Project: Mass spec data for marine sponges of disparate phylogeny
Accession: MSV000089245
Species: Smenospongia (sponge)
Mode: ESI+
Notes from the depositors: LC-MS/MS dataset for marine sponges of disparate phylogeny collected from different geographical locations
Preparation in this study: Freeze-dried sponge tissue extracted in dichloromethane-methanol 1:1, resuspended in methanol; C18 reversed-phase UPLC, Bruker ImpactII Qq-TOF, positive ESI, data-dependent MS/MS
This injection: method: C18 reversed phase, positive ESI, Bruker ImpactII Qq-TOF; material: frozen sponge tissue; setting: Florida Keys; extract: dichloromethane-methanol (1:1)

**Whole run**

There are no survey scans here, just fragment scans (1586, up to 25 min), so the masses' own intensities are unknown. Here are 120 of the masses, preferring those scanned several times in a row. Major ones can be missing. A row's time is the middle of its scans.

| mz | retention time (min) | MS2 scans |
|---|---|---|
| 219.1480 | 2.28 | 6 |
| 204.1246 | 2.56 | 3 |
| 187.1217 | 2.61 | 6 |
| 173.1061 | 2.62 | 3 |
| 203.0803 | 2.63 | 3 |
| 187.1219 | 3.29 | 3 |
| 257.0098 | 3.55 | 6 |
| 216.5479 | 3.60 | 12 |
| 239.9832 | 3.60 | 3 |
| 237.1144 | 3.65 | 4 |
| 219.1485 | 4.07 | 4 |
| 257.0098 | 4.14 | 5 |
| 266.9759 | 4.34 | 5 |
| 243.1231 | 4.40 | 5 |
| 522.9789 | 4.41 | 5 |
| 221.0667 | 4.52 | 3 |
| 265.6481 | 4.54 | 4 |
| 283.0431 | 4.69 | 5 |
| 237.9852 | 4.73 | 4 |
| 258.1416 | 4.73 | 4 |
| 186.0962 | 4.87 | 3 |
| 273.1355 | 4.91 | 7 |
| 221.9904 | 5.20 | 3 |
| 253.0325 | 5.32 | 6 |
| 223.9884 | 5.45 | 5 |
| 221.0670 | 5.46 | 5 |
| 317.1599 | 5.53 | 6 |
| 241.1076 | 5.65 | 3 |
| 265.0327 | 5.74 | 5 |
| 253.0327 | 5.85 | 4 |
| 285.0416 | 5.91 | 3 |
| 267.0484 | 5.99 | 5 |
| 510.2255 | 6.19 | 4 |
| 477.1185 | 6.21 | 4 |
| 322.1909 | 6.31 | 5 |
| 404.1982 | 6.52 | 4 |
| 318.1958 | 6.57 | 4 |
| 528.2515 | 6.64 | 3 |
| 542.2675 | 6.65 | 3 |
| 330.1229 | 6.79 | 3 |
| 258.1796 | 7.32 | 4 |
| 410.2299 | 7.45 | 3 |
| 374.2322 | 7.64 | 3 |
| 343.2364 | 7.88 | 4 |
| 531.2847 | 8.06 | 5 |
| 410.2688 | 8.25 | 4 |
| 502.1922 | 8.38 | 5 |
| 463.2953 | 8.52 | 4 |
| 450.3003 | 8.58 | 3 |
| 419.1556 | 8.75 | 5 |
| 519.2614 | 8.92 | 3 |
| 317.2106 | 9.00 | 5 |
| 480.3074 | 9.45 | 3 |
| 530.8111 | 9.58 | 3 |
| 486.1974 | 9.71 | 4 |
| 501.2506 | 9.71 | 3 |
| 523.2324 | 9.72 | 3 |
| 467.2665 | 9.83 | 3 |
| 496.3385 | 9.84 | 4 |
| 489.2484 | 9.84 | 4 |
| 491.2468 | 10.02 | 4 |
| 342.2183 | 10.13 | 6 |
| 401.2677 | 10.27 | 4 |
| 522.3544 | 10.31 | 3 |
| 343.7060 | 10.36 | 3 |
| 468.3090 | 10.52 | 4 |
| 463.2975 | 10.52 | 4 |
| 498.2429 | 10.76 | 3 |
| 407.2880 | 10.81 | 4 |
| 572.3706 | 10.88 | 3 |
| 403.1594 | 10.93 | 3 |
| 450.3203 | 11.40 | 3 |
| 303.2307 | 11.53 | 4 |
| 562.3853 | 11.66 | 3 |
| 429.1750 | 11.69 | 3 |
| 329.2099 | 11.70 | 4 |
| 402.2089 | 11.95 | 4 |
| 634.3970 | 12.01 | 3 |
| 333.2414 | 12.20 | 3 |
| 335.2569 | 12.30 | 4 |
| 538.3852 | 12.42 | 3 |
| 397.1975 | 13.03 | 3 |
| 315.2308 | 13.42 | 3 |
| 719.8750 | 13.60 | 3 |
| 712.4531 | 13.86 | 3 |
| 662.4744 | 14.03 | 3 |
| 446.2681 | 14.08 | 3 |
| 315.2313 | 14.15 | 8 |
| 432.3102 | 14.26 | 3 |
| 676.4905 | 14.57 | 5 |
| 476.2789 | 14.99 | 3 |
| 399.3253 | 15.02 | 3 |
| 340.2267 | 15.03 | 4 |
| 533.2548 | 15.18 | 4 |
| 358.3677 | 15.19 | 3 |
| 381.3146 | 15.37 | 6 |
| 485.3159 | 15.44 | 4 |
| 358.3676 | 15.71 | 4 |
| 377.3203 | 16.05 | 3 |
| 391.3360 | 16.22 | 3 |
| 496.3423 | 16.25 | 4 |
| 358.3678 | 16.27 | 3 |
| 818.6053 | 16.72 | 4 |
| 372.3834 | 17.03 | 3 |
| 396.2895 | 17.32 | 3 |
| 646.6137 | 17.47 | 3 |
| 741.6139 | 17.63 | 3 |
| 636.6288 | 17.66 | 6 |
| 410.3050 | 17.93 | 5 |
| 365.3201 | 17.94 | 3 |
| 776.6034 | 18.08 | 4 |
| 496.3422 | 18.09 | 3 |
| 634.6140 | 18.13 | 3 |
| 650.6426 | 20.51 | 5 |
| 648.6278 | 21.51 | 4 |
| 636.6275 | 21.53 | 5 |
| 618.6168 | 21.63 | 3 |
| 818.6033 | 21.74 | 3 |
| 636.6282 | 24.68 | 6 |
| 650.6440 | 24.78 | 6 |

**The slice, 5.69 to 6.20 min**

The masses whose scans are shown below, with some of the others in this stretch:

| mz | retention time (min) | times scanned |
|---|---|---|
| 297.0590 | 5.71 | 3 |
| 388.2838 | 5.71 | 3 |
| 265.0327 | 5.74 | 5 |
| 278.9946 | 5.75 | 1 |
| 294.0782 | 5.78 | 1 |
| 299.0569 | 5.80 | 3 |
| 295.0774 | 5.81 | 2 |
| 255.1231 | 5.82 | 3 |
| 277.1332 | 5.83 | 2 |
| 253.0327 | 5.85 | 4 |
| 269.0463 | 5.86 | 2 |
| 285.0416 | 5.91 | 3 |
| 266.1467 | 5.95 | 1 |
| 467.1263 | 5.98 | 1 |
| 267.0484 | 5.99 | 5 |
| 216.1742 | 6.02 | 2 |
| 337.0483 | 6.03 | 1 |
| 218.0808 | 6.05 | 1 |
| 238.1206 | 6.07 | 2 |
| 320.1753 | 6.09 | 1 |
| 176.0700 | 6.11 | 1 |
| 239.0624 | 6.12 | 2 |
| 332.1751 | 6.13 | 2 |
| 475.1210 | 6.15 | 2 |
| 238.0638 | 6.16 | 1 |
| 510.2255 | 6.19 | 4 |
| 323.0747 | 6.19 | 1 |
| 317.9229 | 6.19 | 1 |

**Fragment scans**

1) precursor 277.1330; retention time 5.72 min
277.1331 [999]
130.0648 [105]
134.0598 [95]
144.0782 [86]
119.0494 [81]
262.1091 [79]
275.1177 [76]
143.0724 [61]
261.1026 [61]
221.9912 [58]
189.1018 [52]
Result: The ion is C18H17N2O+. Confidence 0.96.
Assigned peaks:
119.0494 = C8H7O+
130.0648 = C9H8N+
134.0598 = C8H8NO+
143.0724 = C10H9N+•
189.1018 = C11H13N2O+
261.1026 = C17H13N2O+
262.1091 = C17H14N2O+•
277.1331 = precursor

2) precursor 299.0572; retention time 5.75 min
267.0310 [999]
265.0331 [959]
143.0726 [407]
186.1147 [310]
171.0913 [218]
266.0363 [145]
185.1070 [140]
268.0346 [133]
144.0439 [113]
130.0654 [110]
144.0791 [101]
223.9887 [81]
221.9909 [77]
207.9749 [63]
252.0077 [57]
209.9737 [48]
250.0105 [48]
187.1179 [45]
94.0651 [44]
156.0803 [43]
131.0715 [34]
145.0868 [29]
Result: Reads as metal adduct ion. Confidence 0.54.

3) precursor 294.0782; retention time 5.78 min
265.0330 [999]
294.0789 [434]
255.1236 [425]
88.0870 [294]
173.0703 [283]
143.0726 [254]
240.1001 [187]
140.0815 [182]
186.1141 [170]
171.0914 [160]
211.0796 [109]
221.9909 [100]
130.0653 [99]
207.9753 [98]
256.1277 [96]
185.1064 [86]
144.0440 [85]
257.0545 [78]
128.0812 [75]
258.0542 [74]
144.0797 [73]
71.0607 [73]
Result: Fragments with one fitting formula: 144.0797 C10H10N+, 130.0653 C9H8N+, 88.0870 C3H10N3+, 71.0607 C3H7N2+. Formula: undetermined. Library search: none.

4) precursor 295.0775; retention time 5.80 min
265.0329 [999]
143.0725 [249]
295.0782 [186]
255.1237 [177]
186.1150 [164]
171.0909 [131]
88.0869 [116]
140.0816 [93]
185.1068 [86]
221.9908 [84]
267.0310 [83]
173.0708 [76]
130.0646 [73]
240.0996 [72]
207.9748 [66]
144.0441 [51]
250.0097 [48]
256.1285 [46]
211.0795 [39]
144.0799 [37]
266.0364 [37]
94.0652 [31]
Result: Fragments with one fitting formula: 171.0909 C11H11N2+, 88.0869 C3H10N3+. Formula: undetermined. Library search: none.

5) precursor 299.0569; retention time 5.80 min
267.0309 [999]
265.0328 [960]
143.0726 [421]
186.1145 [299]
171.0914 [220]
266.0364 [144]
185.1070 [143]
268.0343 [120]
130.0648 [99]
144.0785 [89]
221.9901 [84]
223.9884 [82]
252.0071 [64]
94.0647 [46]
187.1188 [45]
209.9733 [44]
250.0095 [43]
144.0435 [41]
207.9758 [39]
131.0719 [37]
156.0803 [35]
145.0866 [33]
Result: Reads as metal adduct ion. Confidence 0.54.

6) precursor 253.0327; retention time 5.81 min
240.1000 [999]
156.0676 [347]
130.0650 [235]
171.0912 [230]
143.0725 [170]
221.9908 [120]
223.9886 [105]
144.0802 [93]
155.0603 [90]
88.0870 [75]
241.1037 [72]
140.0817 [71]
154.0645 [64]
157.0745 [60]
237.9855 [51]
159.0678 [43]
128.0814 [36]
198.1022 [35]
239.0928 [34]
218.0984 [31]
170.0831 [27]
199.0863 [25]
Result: Likely formula C11H13BrN2 ([M+H]+, ion C11H14BrN2+). Much of the strong signal is not assigned to this ion.

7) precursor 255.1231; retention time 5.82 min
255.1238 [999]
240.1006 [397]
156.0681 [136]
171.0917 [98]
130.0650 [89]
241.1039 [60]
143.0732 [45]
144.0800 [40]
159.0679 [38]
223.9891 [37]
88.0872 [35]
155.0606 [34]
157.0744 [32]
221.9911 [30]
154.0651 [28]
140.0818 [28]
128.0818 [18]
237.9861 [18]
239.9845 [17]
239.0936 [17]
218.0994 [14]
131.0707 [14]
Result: The ion is C14H15N4O+. Confidence 0.95.
Assigned peaks:
128.0818 = C5H10N3O+
130.0650 = C9H8N+
140.0818 = C6H10N3O+
143.0732 = C10H9N+•
144.0800 = C10H10N+
154.0651 = C11H8N+
155.0606 = C10H7N2+
156.0681 = C10H8N2+•
171.0917 = C11H11N2+
240.1006 = C13H12N4O+•
255.1238 = precursor

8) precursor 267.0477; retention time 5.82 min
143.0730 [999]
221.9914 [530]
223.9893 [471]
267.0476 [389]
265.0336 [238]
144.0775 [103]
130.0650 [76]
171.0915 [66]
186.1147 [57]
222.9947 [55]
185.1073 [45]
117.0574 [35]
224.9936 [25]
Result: [M+H]+ of C12H15BrN2; a weak lead is 5-Bromo-DMT, CN(C)CCc1c[nH]c2ccc(Br)cc12 or something close to it. Confidence 0.51. Likely class: Indoles and derivatives.
Assigned peaks:
130.0650 = C9H8N+
143.0730 = C10H9N+•
221.9914 = C10H9BrN+
267.0476 = precursor
Chance of each structure for C12H15BrN2 [M+H]+:
5-Bromo-DMT, CN(C)CCc1c[nH]c2ccc(Br)cc12, p=0.37
2-(6-bromo-1H-indol-3-yl)-N,N-dimethylethanamine, CN(C)CCc1c[nH]c2cc(Br)ccc12, p=0.07
2-(4-bromo-1H-indol-3-yl)-N,N-dimethylethanamine, CN(C)CCc1c[nH]c2cccc(Br)c12, p=0.03
none of these, p=0.53

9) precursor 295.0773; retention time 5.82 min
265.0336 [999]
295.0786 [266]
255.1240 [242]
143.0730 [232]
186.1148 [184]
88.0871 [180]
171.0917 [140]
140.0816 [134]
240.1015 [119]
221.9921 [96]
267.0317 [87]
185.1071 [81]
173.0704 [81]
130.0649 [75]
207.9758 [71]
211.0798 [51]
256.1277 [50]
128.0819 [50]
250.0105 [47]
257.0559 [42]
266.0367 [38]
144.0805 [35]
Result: Fragments with one fitting formula: 88.0871 C3H10N3+. Formula: undetermined. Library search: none.

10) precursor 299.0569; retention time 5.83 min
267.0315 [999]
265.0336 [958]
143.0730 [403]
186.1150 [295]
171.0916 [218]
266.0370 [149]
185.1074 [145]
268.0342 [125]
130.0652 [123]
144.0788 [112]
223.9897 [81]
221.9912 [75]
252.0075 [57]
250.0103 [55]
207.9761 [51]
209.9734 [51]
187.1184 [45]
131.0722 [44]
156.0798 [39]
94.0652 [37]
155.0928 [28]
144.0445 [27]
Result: Reads as metal adduct ion. Confidence 0.54.

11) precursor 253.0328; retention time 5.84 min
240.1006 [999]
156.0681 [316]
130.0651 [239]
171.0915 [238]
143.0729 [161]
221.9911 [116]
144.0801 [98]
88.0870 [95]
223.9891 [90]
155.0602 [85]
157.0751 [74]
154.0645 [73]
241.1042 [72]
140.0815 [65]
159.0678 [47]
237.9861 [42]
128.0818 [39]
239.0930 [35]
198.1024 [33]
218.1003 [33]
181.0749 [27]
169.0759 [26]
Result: Likely formula C11H13BrN2 ([M+H]+, ion C11H14BrN2+). Much of the strong signal is not assigned to this ion.

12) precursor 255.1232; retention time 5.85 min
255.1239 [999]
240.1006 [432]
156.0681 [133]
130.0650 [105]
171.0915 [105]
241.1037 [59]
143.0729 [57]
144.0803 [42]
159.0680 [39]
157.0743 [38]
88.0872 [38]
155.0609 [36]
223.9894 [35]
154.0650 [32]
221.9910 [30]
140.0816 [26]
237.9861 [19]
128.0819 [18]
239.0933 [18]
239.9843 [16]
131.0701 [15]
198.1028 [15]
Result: The ion is C14H15N4O+. Confidence 0.95.
Assigned peaks:
128.0819 = C5H10N3O+
130.0650 = C9H8N+
140.0816 = C6H10N3O+
143.0729 = C10H9N+•
144.0803 = C10H10N+
154.0650 = C11H8N+
155.0609 = C10H7N2+
156.0681 = C10H8N2+•
171.0915 = C11H11N2+
239.0933 = C13H11N4O+
240.1006 = C13H12N4O+•
255.1239 = precursor

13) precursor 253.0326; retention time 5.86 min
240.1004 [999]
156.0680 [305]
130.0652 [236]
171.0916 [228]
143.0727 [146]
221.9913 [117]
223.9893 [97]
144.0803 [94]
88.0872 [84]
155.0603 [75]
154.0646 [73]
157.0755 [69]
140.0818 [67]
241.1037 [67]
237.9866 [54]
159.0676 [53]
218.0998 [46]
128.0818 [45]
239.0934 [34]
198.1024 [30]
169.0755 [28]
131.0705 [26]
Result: Likely formula C11H13BrN2 ([M+H]+, ion C11H14BrN2+). Much of the strong signal is not assigned to this ion.

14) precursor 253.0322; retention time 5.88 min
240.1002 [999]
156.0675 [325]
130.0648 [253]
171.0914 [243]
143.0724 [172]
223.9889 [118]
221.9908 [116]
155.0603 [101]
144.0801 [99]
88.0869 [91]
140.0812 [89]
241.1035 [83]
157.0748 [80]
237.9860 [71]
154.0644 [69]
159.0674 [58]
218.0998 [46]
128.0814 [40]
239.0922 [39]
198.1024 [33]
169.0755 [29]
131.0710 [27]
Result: Likely formula C11H13BrN2 ([M+H]+, ion C11H14BrN2+). Much of the strong signal is not assigned to this ion.

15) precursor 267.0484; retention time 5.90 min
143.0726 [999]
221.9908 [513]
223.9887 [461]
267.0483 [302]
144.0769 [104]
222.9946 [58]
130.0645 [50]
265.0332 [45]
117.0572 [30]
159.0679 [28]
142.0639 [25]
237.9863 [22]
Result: [M+H]+ of C12H15BrN2; a weak lead is 5-Bromo-DMT, CN(C)CCc1c[nH]c2ccc(Br)cc12 or something close to it. Confidence 0.51. Likely class: Indoles and derivatives.
Assigned peaks:
130.0645 = C9H8N+
143.0726 = C10H9N+•
221.9908 = C10H9BrN+
267.0483 = precursor
Chance of each structure for C12H15BrN2 [M+H]+:
5-Bromo-DMT, CN(C)CCc1c[nH]c2ccc(Br)cc12, p=0.37
2-(6-bromo-1H-indol-3-yl)-N,N-dimethylethanamine, CN(C)CCc1c[nH]c2cc(Br)ccc12, p=0.07
2-(4-bromo-1H-indol-3-yl)-N,N-dimethylethanamine, CN(C)CCc1c[nH]c2cccc(Br)c12, p=0.03
none of these, p=0.53

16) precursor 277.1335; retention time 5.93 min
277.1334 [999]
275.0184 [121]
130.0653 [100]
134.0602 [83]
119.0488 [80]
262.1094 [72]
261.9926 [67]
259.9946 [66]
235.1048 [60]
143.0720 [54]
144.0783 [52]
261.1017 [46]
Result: Tentative composition C18H17N2O+. Confidence 0.78.
Assigned peaks:
119.0488 = C8H7O+
130.0653 = C9H8N+
134.0602 = C8H8NO+
143.0720 = C10H9N+•
261.1017 = C17H13N2O+
262.1094 = C17H14N2O+•
277.1334 = precursor

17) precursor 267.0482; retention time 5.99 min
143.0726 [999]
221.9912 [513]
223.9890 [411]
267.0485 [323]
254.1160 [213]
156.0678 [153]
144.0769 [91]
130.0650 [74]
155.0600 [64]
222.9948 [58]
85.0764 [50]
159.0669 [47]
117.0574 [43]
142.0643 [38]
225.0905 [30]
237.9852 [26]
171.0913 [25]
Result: [M+H]+ of C12H15BrN2; a weak lead is 5-Bromo-DMT, CN(C)CCc1c[nH]c2ccc(Br)cc12 or something close to it. Confidence 0.51. Likely class: Indoles and derivatives.
Assigned peaks:
85.0764 = C4H9N2+
130.0650 = C9H8N+
143.0726 = C10H9N+•
221.9912 = C10H9BrN+
267.0485 = precursor
Chance of each structure for C12H15BrN2 [M+H]+:
5-Bromo-DMT, CN(C)CCc1c[nH]c2ccc(Br)cc12, p=0.37
2-(6-bromo-1H-indol-3-yl)-N,N-dimethylethanamine, CN(C)CCc1c[nH]c2cc(Br)ccc12, p=0.07
2-(4-bromo-1H-indol-3-yl)-N,N-dimethylethanamine, CN(C)CCc1c[nH]c2cccc(Br)c12, p=0.03
none of these, p=0.53

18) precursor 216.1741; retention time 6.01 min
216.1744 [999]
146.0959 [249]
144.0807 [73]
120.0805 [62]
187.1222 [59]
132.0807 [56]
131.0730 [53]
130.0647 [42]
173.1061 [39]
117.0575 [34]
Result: Likely formula C15H21N ([M+H]+, ion C15H22N+). Confidence 0.74.
Assigned peaks:
117.0575 = C8H7N+•
120.0805 = C8H10N+
130.0647 = C9H8N+
131.0730 = C9H9N+•
132.0807 = C9H10N+
144.0807 = C10H10N+
146.0959 = C10H12N+
216.1744 = precursor

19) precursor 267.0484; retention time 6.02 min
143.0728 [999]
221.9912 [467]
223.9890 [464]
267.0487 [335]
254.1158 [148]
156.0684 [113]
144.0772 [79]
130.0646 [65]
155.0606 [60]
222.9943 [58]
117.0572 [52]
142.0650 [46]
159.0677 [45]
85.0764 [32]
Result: [M+H]+ of C12H15BrN2; a weak lead is 5-Bromo-DMT, CN(C)CCc1c[nH]c2ccc(Br)cc12 or something close to it. Confidence 0.51. Likely class: Indoles and derivatives.
Assigned peaks:
130.0646 = C9H8N+
142.0650 = C10H8N+
143.0728 = C10H9N+•
221.9912 = C10H9BrN+
267.0487 = precursor
Chance of each structure for C12H15BrN2 [M+H]+:
5-Bromo-DMT, CN(C)CCc1c[nH]c2ccc(Br)cc12, p=0.37
2-(6-bromo-1H-indol-3-yl)-N,N-dimethylethanamine, CN(C)CCc1c[nH]c2cc(Br)ccc12, p=0.07
2-(4-bromo-1H-indol-3-yl)-N,N-dimethylethanamine, CN(C)CCc1c[nH]c2cccc(Br)c12, p=0.03
none of these, p=0.53

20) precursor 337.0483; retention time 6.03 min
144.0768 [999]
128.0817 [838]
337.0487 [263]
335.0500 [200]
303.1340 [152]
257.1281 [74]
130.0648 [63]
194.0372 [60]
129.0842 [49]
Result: Fragments with one fitting formula: 130.0648 C9H8N+. Ranked ion formulas (unconfirmed): C17H10ClN4O2+, score 0.26. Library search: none.

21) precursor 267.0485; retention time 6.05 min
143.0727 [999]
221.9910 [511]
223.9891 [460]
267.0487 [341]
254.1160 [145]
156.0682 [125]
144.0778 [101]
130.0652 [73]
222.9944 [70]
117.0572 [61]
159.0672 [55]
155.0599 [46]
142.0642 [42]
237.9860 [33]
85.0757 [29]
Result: [M+H]+ of C12H15BrN2; a weak lead is 5-Bromo-DMT, CN(C)CCc1c[nH]c2ccc(Br)cc12 or something close to it. Confidence 0.51. Likely class: Indoles and derivatives.
Assigned peaks:
130.0652 = C9H8N+
142.0642 = C10H8N+
143.0727 = C10H9N+•
221.9910 = C10H9BrN+
267.0487 = precursor
Chance of each structure for C12H15BrN2 [M+H]+:
5-Bromo-DMT, CN(C)CCc1c[nH]c2ccc(Br)cc12, p=0.37
2-(6-bromo-1H-indol-3-yl)-N,N-dimethylethanamine, CN(C)CCc1c[nH]c2cc(Br)ccc12, p=0.07
2-(4-bromo-1H-indol-3-yl)-N,N-dimethylethanamine, CN(C)CCc1c[nH]c2cccc(Br)c12, p=0.03
none of these, p=0.53

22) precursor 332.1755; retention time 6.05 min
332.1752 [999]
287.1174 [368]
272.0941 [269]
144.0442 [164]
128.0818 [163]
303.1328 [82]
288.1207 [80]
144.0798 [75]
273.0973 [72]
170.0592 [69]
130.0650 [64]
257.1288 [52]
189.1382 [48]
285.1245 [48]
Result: Tentative composition C21H22N3O+. Confidence 0.58.
Assigned peaks:
128.0818 = C5H10N3O+
130.0650 = C9H8N+
144.0442 = C9H6NO+
144.0798 = C10H10N+
170.0592 = C11H8NO+
189.1382 = C12H17N2+
272.0941 = C18H12N2O+•
285.1245 = C19H15N3+•
287.1174 = C19H15N2O+
332.1752 = precursor

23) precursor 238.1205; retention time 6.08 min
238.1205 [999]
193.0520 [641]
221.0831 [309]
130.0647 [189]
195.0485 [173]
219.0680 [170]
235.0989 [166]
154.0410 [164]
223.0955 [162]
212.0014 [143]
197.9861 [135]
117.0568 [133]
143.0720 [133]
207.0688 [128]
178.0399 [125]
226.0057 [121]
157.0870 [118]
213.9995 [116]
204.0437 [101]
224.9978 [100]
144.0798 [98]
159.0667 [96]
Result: Fragments with one fitting formula: 144.0798 C10H10N+, 130.0647 C9H8N+. Often a marker: 130.0647 (indole methylene); isomers are possible. Formula: undetermined. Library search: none.

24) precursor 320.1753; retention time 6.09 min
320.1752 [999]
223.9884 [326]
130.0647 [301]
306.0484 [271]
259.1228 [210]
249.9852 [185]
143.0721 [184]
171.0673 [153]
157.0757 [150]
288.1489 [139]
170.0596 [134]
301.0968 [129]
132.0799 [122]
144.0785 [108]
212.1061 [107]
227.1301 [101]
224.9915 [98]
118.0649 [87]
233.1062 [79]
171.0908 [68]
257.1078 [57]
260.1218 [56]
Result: Tentative composition C20H22N3O+. Confidence 0.59.
Assigned peaks:
118.0649 = C8H8N+
130.0647 = C9H8N+
132.0799 = C9H10N+
143.0721 = C10H9N+•
157.0757 = C10H9N2+
170.0596 = C11H8NO+
171.0673 = C11H9NO+•
171.0908 = C11H11N2+
212.1061 = C14H14NO+
227.1301 = C15H17NO+•
233.1062 = C16H13N2+
257.1078 = C18H13N2+
259.1228 = C18H15N2+
288.1489 = C19H18N3+
320.1752 = precursor

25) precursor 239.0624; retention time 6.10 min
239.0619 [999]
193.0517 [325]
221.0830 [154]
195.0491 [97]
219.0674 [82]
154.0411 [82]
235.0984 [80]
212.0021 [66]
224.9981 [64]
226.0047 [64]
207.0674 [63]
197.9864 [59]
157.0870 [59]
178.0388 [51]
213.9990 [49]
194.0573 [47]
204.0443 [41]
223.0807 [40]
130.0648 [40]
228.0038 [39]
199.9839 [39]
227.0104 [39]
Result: Formula: undetermined. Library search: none.

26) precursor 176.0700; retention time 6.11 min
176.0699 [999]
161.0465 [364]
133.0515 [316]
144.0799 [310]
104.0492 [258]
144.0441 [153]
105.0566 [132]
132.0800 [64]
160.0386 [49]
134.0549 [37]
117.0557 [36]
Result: The ion is C10H10NO2+. Possibly formed in the source. Confidence 1.00.
Assigned peaks:
104.0492 = C7H6N+
105.0566 = C7H7N+•
132.0800 = C9H10N+
133.0515 = C8H7NO+•
144.0441 = C9H6NO+
160.0386 = C9H6NO2+
161.0465 = C9H7NO2+•
176.0699 = precursor

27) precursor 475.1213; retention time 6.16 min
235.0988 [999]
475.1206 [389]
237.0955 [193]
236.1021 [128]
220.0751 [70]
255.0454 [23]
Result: Ranked ion formulas (unconfirmed): C17H24N4O10P+, score 0.11. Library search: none.

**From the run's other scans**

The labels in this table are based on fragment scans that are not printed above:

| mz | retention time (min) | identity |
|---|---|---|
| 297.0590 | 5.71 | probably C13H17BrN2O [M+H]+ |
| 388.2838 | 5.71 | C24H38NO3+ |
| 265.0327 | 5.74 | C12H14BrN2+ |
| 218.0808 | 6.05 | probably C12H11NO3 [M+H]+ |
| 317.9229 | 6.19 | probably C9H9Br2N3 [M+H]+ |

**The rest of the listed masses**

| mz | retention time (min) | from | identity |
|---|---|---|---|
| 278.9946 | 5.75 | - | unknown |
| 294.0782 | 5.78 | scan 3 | unknown |
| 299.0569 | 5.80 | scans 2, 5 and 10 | probably a metal adduct ion |
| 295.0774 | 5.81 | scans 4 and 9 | unknown |
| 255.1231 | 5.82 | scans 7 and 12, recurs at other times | C14H15N4O+ (perhaps background, or a peak's tail) |
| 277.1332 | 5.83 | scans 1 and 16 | C18H17N2O+ |
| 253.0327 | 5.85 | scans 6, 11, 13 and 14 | probably C11H13BrN2 [M+H]+ (the spectrum may be mixed) |
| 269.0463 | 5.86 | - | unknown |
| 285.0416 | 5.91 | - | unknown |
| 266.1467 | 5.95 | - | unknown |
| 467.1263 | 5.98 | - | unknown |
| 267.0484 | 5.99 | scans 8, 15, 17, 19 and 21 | tentatively 5-Bromo-DMT or an isomer, C12H15BrN2 [M+H]+ |
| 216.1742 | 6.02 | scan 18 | probably C15H21N [M+H]+ |
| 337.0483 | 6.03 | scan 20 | unknown |
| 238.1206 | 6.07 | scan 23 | unknown |
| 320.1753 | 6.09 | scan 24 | tentatively C20H22N3O+ |
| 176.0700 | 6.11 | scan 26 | C10H10NO2+ |
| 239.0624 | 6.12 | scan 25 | unknown |
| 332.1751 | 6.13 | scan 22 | tentatively C21H22N3O+ |
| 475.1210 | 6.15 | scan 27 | unknown |
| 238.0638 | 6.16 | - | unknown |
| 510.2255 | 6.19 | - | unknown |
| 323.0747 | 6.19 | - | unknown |